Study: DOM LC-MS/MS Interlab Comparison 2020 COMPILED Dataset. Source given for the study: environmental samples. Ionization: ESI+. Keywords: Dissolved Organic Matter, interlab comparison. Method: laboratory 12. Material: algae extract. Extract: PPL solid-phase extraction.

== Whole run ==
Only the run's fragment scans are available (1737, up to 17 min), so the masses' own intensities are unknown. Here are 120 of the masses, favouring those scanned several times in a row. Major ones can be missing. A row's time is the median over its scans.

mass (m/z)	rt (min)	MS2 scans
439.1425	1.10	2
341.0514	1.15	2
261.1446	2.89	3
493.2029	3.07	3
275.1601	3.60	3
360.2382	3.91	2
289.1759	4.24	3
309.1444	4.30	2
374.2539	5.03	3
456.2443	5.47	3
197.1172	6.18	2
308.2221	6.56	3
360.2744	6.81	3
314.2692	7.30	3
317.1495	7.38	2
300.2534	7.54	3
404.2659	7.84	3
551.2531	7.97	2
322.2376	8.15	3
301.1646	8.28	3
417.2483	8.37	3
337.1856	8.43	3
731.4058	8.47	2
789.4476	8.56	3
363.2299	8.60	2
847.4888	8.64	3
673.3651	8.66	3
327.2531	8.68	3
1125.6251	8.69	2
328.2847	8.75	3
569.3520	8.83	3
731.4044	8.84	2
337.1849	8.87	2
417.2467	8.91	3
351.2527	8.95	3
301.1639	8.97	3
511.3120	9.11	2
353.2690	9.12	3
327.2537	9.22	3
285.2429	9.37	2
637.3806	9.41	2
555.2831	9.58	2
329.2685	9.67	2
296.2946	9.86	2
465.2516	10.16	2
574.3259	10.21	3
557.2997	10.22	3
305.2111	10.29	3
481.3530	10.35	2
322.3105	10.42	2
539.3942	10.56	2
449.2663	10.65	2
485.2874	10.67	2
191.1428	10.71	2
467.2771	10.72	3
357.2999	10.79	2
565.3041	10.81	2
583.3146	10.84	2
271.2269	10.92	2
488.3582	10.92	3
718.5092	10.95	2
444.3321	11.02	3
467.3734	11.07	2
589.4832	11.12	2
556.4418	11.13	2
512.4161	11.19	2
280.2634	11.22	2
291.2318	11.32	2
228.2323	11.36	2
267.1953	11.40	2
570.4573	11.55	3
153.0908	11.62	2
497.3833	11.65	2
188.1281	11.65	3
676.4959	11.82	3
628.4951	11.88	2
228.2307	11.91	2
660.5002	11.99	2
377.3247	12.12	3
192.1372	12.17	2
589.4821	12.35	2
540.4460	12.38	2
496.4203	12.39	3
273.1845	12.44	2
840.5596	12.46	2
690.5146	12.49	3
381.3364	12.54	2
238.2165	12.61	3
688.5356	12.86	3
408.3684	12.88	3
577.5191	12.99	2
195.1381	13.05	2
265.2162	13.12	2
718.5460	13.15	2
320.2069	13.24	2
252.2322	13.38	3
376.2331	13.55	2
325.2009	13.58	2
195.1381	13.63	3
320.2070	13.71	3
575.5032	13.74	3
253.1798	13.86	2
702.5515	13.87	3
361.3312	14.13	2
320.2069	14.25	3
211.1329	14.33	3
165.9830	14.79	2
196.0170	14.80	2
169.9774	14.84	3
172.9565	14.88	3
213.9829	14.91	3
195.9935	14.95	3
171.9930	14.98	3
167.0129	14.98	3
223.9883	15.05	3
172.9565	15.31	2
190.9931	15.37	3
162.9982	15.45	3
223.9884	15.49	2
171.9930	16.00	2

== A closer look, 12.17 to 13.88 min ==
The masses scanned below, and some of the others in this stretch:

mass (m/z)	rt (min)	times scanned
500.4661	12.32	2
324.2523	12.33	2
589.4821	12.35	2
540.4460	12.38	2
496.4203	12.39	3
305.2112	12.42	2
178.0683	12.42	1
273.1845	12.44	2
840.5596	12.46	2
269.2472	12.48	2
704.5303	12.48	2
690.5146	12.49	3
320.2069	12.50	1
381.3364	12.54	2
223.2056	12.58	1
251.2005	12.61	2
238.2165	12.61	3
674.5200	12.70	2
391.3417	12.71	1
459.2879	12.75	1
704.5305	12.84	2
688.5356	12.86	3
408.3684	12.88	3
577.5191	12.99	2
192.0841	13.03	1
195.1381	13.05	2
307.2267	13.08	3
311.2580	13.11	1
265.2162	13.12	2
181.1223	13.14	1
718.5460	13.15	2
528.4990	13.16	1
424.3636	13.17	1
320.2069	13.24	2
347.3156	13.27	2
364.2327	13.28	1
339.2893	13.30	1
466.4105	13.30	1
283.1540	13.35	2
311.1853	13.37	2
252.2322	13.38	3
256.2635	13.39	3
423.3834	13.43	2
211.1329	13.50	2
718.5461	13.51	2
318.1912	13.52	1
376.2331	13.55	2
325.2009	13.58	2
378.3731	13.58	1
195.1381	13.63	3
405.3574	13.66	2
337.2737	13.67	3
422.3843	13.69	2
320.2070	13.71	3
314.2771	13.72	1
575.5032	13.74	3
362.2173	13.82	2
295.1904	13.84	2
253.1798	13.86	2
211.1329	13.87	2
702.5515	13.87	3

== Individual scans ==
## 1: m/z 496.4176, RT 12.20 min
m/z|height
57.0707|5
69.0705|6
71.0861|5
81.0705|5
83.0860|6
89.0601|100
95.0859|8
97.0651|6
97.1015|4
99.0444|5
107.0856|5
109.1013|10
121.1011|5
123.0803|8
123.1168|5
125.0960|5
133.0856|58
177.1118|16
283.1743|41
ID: Likely formula C26H54O7 ([M+NH4]+, ion C26H58NO7+).

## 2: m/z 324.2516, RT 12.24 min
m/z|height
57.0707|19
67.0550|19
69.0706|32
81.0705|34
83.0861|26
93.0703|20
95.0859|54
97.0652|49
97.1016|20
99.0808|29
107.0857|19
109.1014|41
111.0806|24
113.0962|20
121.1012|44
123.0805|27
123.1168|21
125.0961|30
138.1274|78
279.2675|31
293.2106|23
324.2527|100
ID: Neutral losses: CH5N to 293.2106. Low-mass fragments fit 109.1014 C8H13+, 107.0857 C8H11+, 99.0808 C6H11O+, 97.1016 C7H13+, 97.0652 C6H9O+, 95.0859 C7H11+, 93.0703 C7H9+, 83.0861 C6H11+, 81.0705 C6H9+, 69.0706 C5H9+, 67.0550 C5H7+, 57.0707 C4H9+. Formula: undetermined. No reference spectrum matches.

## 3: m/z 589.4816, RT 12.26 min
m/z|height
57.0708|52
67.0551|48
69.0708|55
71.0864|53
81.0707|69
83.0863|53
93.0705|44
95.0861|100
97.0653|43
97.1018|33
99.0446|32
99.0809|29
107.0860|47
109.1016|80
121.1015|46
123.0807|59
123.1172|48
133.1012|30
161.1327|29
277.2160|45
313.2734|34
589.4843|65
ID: Tentative formulas, best first: C37H65O5+ 0.82. The first would be C37H64O5 as [M+H]+. Assuming C37H65O5+: fragments: 161.1327 C12H17+, 109.1016 C8H13+, 107.0860 C8H11+, 99.0809 C6H11O+, 99.0446 C5H7O2+, 97.1018 C7H13+, 97.0653 C6H9O+, 95.0861 C7H11+, 93.0705 C7H9+, 83.0863 C6H11+, 81.0707 C6H9+, 71.0864 C5H11+, 69.0708 C5H9+, 67.0551 C5H7+, 57.0708 C4H9+. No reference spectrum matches.

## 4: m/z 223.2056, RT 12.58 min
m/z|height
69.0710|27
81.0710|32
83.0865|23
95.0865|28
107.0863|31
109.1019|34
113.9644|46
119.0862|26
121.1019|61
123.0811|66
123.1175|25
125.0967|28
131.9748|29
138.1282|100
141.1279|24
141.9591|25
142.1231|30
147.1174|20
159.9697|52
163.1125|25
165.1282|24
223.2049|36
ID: Low-mass fragments fit 109.1019 C8H13+, 107.0863 C8H11+, 95.0865 C7H11+, 83.0865 C6H11+, 81.0710 C6H9+, 69.0710 C5H9+. Formula: undetermined. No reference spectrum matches.

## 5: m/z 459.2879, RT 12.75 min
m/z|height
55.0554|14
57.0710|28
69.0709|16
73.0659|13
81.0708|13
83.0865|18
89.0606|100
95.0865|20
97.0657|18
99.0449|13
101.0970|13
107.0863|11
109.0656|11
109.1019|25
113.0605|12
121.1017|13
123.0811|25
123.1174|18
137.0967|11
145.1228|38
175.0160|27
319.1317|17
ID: Low-mass fragments fit 113.0605 C6H9O2+, 109.1019 C8H13+, 109.0656 C7H9O+, 107.0863 C8H11+, 101.0970 C6H13O+, 99.0449 C5H7O2+, 97.0657 C6H9O+, 95.0865 C7H11+, 89.0606 C4H9O2+, 83.0865 C6H11+, 81.0708 C6H9+, 73.0659 C4H9O+, 69.0709 C5H9+. Tentative formulas, best first: C24H44O6P+ 0.33; C31H39O3+ 0.13. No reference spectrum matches.

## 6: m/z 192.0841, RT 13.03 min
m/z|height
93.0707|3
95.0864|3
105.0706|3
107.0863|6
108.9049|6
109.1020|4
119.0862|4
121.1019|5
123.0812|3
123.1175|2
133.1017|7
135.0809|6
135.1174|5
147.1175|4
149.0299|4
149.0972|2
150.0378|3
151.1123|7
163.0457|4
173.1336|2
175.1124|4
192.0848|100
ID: Best ion formula, uncertain: C11H14NS+. The call may need more than this one scan.

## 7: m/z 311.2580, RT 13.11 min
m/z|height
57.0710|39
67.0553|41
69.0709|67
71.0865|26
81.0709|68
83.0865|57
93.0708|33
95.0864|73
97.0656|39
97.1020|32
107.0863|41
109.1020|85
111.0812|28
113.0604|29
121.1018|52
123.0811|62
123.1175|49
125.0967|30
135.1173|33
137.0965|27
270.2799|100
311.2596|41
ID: Ion formula C19H35O3+; adduct and structure open. Estimated probability 1.00.
Fragment ions:
m/z 57.0710 C4H9+
m/z 67.0553 C5H7+
m/z 69.0709 C5H9+
m/z 71.0865 C5H11+
m/z 81.0709 C6H9+
m/z 83.0865 C6H11+
m/z 93.0708 C7H9+
m/z 95.0864 C7H11+
m/z 97.0656 C6H9O+
m/z 97.1020 C7H13+
m/z 107.0863 C8H11+
m/z 109.1020 C8H13+
m/z 111.0812 C7H11O+
m/z 113.0604 C6H9O2+ (C13H26O lost)
m/z 311.2596 C19H35O3+ precursor

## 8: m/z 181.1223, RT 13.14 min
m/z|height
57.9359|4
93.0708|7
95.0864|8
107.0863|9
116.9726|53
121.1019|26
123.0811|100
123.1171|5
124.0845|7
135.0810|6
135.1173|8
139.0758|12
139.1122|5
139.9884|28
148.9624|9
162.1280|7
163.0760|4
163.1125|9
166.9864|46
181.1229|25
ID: Likely formula C11H16O2 ([M+H]+, ion C11H17O2+). Estimated probability 0.73.
Candidates for C11H16O2 [M+H]+, with the chance of each:
18% Dihydroactinidiolide, CC1(C)CCCC2(C)OC(=O)C=C12
82% other
Fragment ions:
m/z 93.0708 C7H9+ (C4H8O2 lost)
m/z 95.0864 C7H11+ (C4H6O2 lost)
m/z 107.0863 C8H11+ (C3H6O2 lost)
m/z 135.0810 C9H11O+ (C2H6O lost)
m/z 139.0758 C8H11O2+ (C3H6 lost)
m/z 139.1122 C9H15O+ (C2H2O lost)
m/z 163.1125 C11H15O+ (H2O lost)
m/z 181.1229 C11H17O2+ precursor

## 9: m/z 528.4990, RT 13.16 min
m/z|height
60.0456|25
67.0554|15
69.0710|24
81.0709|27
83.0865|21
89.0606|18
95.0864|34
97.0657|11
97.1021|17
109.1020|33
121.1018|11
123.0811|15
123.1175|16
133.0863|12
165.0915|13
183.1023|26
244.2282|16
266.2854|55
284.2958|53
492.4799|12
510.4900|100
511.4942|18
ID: Likely formula C32H65NO4 ([M+H]+, ion C32H66NO4+). Estimated probability 1.00.
Fragment ions:
m/z 60.0456 C2H6NO+
m/z 67.0554 C5H7+
m/z 69.0710 C5H9+
m/z 81.0709 C6H9+
m/z 83.0865 C6H11+
m/z 95.0864 C7H11+
m/z 97.0657 C6H9O+
m/z 97.1021 C7H13+
m/z 109.1020 C8H13+
m/z 165.0915 C10H13O2+
m/z 183.1023 C10H15O3+
m/z 244.2282 C14H30NO2+
m/z 266.2854 C18H36N+
m/z 284.2958 C18H38NO+
m/z 492.4799 C32H62NO2+ (2 H2O lost)
m/z 510.4900 C32H64NO3+ (H2O lost)

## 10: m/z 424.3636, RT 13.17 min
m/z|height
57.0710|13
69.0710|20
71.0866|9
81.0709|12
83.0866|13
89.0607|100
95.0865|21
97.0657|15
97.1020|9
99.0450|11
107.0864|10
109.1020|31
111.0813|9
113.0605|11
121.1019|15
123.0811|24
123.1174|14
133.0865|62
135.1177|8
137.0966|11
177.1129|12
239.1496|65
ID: Likely Laureth-5, CCCCCCCCCCCCOCCOCCOCCOCCOCCO or a close isomer (C22H46O6, [M+NH4]+). Estimated probability 0.72. Likely class: Organooxygen compounds.
Candidates for C22H46O6 [M+NH4]+, with the chance of each:
18% Laureth-5, CCCCCCCCCCCCOCCOCCOCCOCCOCCO
8% CCCCCCCCCCC(C)OCCOCCOCCOCCOCCO
5% CCCCCCCCCC(CC)OCCOCCOCCOCCOCCO
69% other
Fragment ions:
m/z 57.0710 C4H9+
m/z 69.0710 C5H9+
m/z 71.0866 C5H11+
m/z 81.0709 C6H9+
m/z 83.0866 C6H11+
m/z 95.0865 C7H11+
m/z 97.0657 C6H9O+
m/z 97.1020 C7H13+
m/z 99.0450 C5H7O2+
m/z 107.0864 C8H11+
m/z 109.1020 C8H13+
m/z 111.0813 C7H11O+
m/z 113.0605 C6H9O2+
m/z 239.1496 C10H23O6+ (C12H27N lost)

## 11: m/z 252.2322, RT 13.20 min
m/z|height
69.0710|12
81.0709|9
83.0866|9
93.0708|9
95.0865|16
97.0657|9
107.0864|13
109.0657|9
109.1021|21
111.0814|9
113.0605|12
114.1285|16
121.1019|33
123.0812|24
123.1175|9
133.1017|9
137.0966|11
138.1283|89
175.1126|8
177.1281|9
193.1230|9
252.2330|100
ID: Likely formula C16H29NO ([M+H]+, ion C16H30NO+). Estimated probability 0.79.
Fragment ions:
m/z 69.0710 C5H9+ (C11H21NO lost)
m/z 81.0709 C6H9+ (C10H21NO lost)
m/z 83.0866 C6H11+ (C10H19NO lost)
m/z 93.0708 C7H9+ (C9H21NO lost)
m/z 95.0865 C7H11+ (C9H19NO lost)
m/z 97.0657 C6H9O+ (C10H21N lost)
m/z 107.0864 C8H11+ (C8H19NO lost)
m/z 109.0657 C7H9O+ (C9H21N lost)
m/z 109.1021 C8H13+ (C8H17NO lost)
m/z 111.0814 C7H11O+ (C9H19N lost)
m/z 114.1285 C7H16N+ (C9H14O lost)
m/z 138.1283 C9H16N+ (C7H14O lost)
m/z 252.2330 C16H30NO+ precursor

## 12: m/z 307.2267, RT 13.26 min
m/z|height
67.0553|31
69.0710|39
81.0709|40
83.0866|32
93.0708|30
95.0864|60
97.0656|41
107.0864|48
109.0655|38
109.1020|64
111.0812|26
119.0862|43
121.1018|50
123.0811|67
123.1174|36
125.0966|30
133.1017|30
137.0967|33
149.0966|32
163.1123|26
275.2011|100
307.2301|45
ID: Ion formula C19H31O3+; adduct and structure open. Estimated probability 1.00.
Candidates for C19H30O3 [M+H]+, with the chance of each:
10% CCC=CCC1C(=O)C=CC1CCCCCCCC(=O)OC
90% other
Fragment ions:
m/z 67.0553 C5H7+
m/z 69.0710 C5H9+
m/z 81.0709 C6H9+
m/z 83.0866 C6H11+
m/z 93.0708 C7H9+
m/z 95.0864 C7H11+
m/z 97.0656 C6H9O+
m/z 107.0864 C8H11+
m/z 109.0655 C7H9O+ (C12H22O2 lost)
m/z 109.1020 C8H13+ (C11H18O3 lost)
m/z 111.0812 C7H11O+ (C12H20O2 lost)
m/z 119.0862 C9H11+ (C10H20O3 lost)
m/z 149.0966 C10H13O+ (C9H18O2 lost)
m/z 163.1123 C11H15O+ (C8H16O2 lost)
m/z 307.2301 C19H31O3+ precursor

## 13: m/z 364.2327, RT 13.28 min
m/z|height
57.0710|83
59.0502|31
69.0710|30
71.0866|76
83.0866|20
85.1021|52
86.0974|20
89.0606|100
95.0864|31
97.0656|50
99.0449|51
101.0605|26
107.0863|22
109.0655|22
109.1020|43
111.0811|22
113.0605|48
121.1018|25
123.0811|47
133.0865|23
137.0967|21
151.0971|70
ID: Best ion formula, uncertain: C17H34NO7+. Estimated probability 0.63.
Fragment ions:
m/z 57.0710 C4H9+
m/z 59.0502 C3H7O+
m/z 69.0710 C5H9+
m/z 71.0866 C5H11+
m/z 83.0866 C6H11+
m/z 85.1021 C6H13+
m/z 89.0606 C4H9O2+
m/z 95.0864 C7H11+
m/z 97.0656 C6H9O+
m/z 99.0449 C5H7O2+
m/z 101.0605 C5H9O2+
m/z 107.0863 C8H11+
m/z 109.0655 C7H9O+
m/z 109.1020 C8H13+
m/z 111.0811 C7H11O+
m/z 113.0605 C6H9O2+
m/z 151.0971 C6H15O4+

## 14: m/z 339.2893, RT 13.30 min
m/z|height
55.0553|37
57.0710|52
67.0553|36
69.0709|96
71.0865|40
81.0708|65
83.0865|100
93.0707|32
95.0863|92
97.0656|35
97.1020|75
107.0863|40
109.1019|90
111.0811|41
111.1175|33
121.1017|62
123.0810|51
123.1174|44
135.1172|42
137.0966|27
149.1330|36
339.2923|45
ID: Best ion formula, uncertain: C21H39O3+. Estimated probability 0.88. Likely class: Glycerolipids. This scan alone may not settle the call.
Fragment ions:
m/z 55.0553 C4H7+
m/z 57.0710 C4H9+
m/z 67.0553 C5H7+
m/z 69.0709 C5H9+
m/z 71.0865 C5H11+
m/z 81.0708 C6H9+
m/z 83.0865 C6H11+
m/z 93.0707 C7H9+
m/z 95.0863 C7H11+
m/z 97.0656 C6H9O+
m/z 97.1020 C7H13+
m/z 107.0863 C8H11+
m/z 109.1019 C8H13+
m/z 111.0811 C7H11O+
m/z 111.1175 C8H15+
m/z 149.1330 C11H17+ (C10H22O3 lost)
m/z 339.2923 C21H39O3+ precursor

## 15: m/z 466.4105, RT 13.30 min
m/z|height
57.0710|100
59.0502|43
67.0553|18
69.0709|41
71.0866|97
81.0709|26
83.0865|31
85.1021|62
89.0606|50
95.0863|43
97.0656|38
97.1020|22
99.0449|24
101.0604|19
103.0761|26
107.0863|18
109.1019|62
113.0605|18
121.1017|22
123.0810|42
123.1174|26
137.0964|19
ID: Likely formula C25H52O6 ([M+NH4]+, ion C25H56NO6+). This scan alone may not settle the call. Estimated probability 0.86.
Candidates for C25H52O6 [M+NH4]+, with the chance of each:
23% CCCCCCCCCCCCCCCOCCOCCOCCOCCOCCO
3% CC(C)CCCC(C)CCCC(C)CCOCCOCCOCCOCCOCCO
74% other
Fragment ions:
m/z 57.0710 C4H9+
m/z 59.0502 C3H7O+
m/z 67.0553 C5H7+
m/z 69.0709 C5H9+
m/z 71.0866 C5H11+
m/z 81.0709 C6H9+
m/z 83.0865 C6H11+
m/z 85.1021 C6H13+
m/z 95.0863 C7H11+
m/z 97.0656 C6H9O+
m/z 97.1020 C7H13+
m/z 99.0449 C5H7O2+
m/z 101.0604 C5H9O2+
m/z 103.0761 C5H11O2+
m/z 107.0863 C8H11+
m/z 109.1019 C8H13+
m/z 113.0605 C6H9O2+

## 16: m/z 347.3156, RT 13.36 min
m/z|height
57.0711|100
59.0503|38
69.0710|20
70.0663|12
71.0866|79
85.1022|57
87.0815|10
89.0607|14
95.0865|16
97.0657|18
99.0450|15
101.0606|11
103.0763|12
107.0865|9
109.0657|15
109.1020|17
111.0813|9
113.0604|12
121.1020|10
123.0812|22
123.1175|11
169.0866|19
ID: Low-mass fragments fit 113.0604 C6H9O2+, 111.0813 C7H11O+, 109.1020 C8H13+, 109.0657 C7H9O+, 107.0865 C8H11+, 103.0763 C5H11O2+, 101.0606 C5H9O2+, 99.0450 C5H7O2+, 97.0657 C6H9O+, 95.0865 C7H11+, 89.0607 C4H9O2+, 87.0815 C5H11O+, 85.1022 C6H13+, 71.0866 C5H11+, 70.0663 C4H8N+. Formula: undetermined. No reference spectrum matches.

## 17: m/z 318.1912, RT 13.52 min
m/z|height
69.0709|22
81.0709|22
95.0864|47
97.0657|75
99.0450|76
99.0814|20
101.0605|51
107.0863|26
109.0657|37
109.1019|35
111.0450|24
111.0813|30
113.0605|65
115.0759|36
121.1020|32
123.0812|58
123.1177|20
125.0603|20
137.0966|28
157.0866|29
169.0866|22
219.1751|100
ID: Likely formula C15H24O6 ([M+NH4]+, ion C15H28NO6+). Estimated probability 0.87.
Fragment ions:
m/z 69.0709 C5H9+
m/z 81.0709 C6H9+
m/z 95.0864 C7H11+
m/z 97.0657 C6H9O+
m/z 99.0450 C5H7O2+
m/z 99.0814 C6H11O+
m/z 101.0605 C5H9O2+
m/z 107.0863 C8H11+
m/z 109.0657 C7H9O+
m/z 109.1019 C8H13+
m/z 111.0450 C6H7O2+
m/z 111.0813 C7H11O+
m/z 113.0605 C6H9O2+
m/z 115.0759 C6H11O2+
m/z 125.0603 C7H9O2+ (C8H19NO4 lost)
m/z 157.0866 C8H13O3+ (C7H15NO3 lost)
m/z 169.0866 C9H13O3+ (C6H15NO3 lost)

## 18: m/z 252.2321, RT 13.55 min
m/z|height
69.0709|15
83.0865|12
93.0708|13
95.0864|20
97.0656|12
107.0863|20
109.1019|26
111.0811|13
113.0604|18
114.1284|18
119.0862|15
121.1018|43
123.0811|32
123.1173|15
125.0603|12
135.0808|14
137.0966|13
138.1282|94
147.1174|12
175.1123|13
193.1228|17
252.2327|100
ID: Likely formula C16H29NO ([M+H]+, ion C16H30NO+). Estimated probability 0.79.
Fragment ions:
m/z 69.0709 C5H9+ (C11H21NO lost)
m/z 83.0865 C6H11+ (C10H19NO lost)
m/z 93.0708 C7H9+ (C9H21NO lost)
m/z 95.0864 C7H11+ (C9H19NO lost)
m/z 97.0656 C6H9O+ (C10H21N lost)
m/z 107.0863 C8H11+ (C8H19NO lost)
m/z 109.1019 C8H13+ (C8H17NO lost)
m/z 111.0811 C7H11O+ (C9H19N lost)
m/z 114.1284 C7H16N+ (C9H14O lost)
m/z 119.0862 C9H11+
m/z 135.0808 C9H11O+
m/z 138.1282 C9H16N+ (C7H14O lost)
m/z 252.2327 C16H30NO+ precursor

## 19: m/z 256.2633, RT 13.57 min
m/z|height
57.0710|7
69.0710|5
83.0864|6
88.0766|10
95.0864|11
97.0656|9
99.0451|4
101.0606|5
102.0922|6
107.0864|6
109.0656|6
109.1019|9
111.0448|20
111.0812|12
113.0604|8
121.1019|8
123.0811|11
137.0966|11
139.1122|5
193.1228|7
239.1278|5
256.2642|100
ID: Likely formula C16H33NO ([M+H]+, ion C16H34NO+). Estimated probability 0.80.
Candidates for C16H33NO [M+H]+, with the chance of each:
16% Palmitamide, CCCCCCCCCCCCCCCC(N)=O
84% other
Fragment ions:
m/z 57.0710 C4H9+ (C12H25NO lost)
m/z 69.0710 C5H9+ (C11H25NO lost)
m/z 83.0864 C6H11+ (C10H23NO lost)
m/z 88.0766 C4H10NO+ (C12H24 lost)
m/z 95.0864 C7H11+
m/z 97.0656 C6H9O+
m/z 102.0922 C5H12NO+ (C11H22 lost)
m/z 107.0864 C8H11+
m/z 109.1019 C8H13+
m/z 111.0812 C7H11O+
m/z 139.1122 C9H15O+
m/z 256.2642 C16H34NO+ precursor

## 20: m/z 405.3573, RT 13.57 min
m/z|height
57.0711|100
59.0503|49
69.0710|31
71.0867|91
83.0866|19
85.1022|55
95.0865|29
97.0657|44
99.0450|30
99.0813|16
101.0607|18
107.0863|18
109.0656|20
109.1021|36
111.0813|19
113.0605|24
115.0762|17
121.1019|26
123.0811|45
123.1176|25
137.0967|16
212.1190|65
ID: Best ion formula, uncertain: C23H49O5+. Another ion of the same compound would help confirm this. Estimated probability 0.73.
Fragment ions:
m/z 57.0711 C4H9+
m/z 59.0503 C3H7O+
m/z 69.0710 C5H9+
m/z 71.0867 C5H11+
m/z 83.0866 C6H11+
m/z 85.1022 C6H13+
m/z 95.0865 C7H11+
m/z 97.0657 C6H9O+
m/z 99.0450 C5H7O2+
m/z 99.0813 C6H11O+
m/z 101.0607 C5H9O2+
m/z 107.0863 C8H11+
m/z 109.0656 C7H9O+
m/z 109.1021 C8H13+
m/z 111.0813 C7H11O+
m/z 113.0605 C6H9O2+
m/z 115.0762 C6H11O2+

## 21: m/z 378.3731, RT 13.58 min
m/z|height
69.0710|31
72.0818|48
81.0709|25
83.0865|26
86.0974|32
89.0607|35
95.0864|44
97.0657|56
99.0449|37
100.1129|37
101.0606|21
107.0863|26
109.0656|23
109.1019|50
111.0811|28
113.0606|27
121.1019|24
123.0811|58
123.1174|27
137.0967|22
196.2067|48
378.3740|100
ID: Low-mass fragments fit 113.0606 C6H9O2+, 111.0811 C7H11O+, 109.1019 C8H13+, 109.0656 C7H9O+, 107.0863 C8H11+, 101.0606 C5H9O2+, 100.1129 C6H14N+, 99.0449 C5H7O2+, 97.0657 C6H9O+, 95.0864 C7H11+, 89.0607 C4H9O2+, 86.0974 C5H12N+, 83.0865 C6H11+, 81.0709 C6H9+, 72.0818 C4H10N+, 69.0710 C5H9+. Formula: undetermined. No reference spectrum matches.

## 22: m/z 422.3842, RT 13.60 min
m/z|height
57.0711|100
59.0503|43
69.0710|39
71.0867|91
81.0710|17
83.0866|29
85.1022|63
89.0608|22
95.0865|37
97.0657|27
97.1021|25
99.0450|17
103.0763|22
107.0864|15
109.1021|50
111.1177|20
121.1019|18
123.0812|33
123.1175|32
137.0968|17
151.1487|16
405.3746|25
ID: Best ion formula, uncertain: C23H52NO5+. Estimated probability 0.77.
Fragment ions:
m/z 57.0711 C4H9+
m/z 59.0503 C3H7O+
m/z 69.0710 C5H9+
m/z 71.0867 C5H11+
m/z 81.0710 C6H9+
m/z 83.0866 C6H11+
m/z 85.1022 C6H13+
m/z 95.0865 C7H11+
m/z 97.0657 C6H9O+
m/z 97.1021 C7H13+
m/z 99.0450 C5H7O2+
m/z 103.0763 C5H11O2+
m/z 107.0864 C8H11+
m/z 109.1021 C8H13+
m/z 111.1177 C8H15+
m/z 151.1487 C11H19+

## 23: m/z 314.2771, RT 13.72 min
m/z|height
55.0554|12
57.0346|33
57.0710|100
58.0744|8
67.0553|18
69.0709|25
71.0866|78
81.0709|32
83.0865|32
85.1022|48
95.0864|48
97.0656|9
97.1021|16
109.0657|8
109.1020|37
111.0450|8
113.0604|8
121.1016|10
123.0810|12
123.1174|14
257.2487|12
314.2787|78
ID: Ion formula C19H37O3+; adduct and structure open. The selected precursor is its M+1 isotope peak. Estimated probability 0.98.

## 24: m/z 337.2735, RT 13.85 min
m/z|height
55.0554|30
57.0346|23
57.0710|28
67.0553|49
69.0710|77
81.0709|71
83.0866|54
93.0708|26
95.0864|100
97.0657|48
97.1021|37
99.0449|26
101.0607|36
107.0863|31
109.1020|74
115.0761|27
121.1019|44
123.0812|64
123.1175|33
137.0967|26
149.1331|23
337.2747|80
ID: Probably MG 18:2, C21H38O4, as [M+H-H2O]+. Estimated probability 0.87.
Fragment ions:
m/z 55.0554 C4H7+
m/z 57.0346 C3H5O+
m/z 57.0710 C4H9+
m/z 67.0553 C5H7+
m/z 69.0710 C5H9+
m/z 81.0709 C6H9+
m/z 83.0866 C6H11+
m/z 93.0708 C7H9+
m/z 95.0864 C7H11+
m/z 97.0657 C6H9O+
m/z 97.1021 C7H13+
m/z 99.0449 C5H7O2+
m/z 101.0607 C5H9O2+
m/z 107.0863 C8H11+
m/z 109.1020 C8H13+
m/z 115.0761 C6H11O2+
m/z 149.1331 C11H17+ (C10H20O3 lost)
m/z 337.2747 C21H37O3+ precursor

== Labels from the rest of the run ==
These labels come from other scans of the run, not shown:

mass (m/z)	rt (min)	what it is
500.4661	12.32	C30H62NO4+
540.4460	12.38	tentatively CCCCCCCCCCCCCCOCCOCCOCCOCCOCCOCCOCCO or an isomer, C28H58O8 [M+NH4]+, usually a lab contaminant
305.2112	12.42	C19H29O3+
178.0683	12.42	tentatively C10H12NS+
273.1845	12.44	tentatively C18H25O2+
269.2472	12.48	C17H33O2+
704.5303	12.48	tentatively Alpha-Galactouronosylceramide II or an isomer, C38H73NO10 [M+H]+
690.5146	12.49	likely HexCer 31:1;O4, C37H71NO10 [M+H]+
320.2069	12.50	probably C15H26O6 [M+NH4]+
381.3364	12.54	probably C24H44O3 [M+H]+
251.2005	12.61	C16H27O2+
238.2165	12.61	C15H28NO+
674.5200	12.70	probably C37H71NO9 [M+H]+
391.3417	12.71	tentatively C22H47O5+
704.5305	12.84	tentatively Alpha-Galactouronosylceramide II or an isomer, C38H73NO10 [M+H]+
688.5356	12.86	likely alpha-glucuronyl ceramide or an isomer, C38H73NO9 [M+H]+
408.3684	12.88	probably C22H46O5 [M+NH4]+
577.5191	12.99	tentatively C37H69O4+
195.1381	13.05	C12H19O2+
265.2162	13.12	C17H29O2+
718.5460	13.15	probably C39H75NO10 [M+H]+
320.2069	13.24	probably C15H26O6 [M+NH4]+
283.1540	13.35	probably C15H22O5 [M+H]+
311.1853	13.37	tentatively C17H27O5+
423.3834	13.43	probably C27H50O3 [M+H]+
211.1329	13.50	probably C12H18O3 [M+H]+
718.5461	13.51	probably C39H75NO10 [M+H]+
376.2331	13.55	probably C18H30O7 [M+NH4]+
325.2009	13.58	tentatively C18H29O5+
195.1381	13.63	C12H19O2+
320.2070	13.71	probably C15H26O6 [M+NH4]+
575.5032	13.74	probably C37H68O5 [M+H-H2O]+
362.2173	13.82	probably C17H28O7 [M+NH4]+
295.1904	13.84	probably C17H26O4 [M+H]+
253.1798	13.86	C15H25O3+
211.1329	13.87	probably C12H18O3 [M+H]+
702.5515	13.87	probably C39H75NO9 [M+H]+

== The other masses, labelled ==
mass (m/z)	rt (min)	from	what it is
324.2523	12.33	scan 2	unlabelled
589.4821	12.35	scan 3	unlabelled
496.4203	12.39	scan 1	probably C26H54O7 [M+NH4]+
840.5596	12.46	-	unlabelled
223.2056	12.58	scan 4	unlabelled
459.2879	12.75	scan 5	unlabelled
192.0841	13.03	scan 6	tentatively C11H14NS+
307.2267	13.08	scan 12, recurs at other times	C19H31O3+ (perhaps background, or a peak's tail)
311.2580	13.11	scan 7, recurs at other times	C19H35O3+ (perhaps background, or a peak's tail)
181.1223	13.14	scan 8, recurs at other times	probably C11H16O2 [M+H]+ (perhaps background, or a peak's tail)
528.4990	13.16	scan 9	probably C32H65NO4 [M+H]+
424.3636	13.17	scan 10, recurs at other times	likely Laureth-5 or an isomer, C22H46O6 [M+NH4]+, usually a lab contaminant (perhaps background, or a peak's tail)
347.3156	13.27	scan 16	unlabelled
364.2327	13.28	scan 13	tentatively C17H34NO7+
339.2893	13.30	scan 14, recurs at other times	tentatively C21H39O3+ (perhaps background, or a peak's tail)
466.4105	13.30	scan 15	probably C25H52O6 [M+NH4]+
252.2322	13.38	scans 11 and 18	probably C16H29NO [M+H]+
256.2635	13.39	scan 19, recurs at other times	probably C16H33NO [M+H]+ (perhaps background, or a peak's tail)
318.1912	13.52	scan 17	probably C15H24O6 [M+NH4]+
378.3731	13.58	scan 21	unlabelled
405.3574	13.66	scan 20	tentatively C23H49O5+
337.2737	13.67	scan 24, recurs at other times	likely MG 18:2, C21H38O4 [M+H-H2O]+ (perhaps background, or a peak's tail)
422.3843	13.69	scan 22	tentatively C23H52NO5+
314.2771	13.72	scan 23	perhaps an isotope peak of C19H37O3+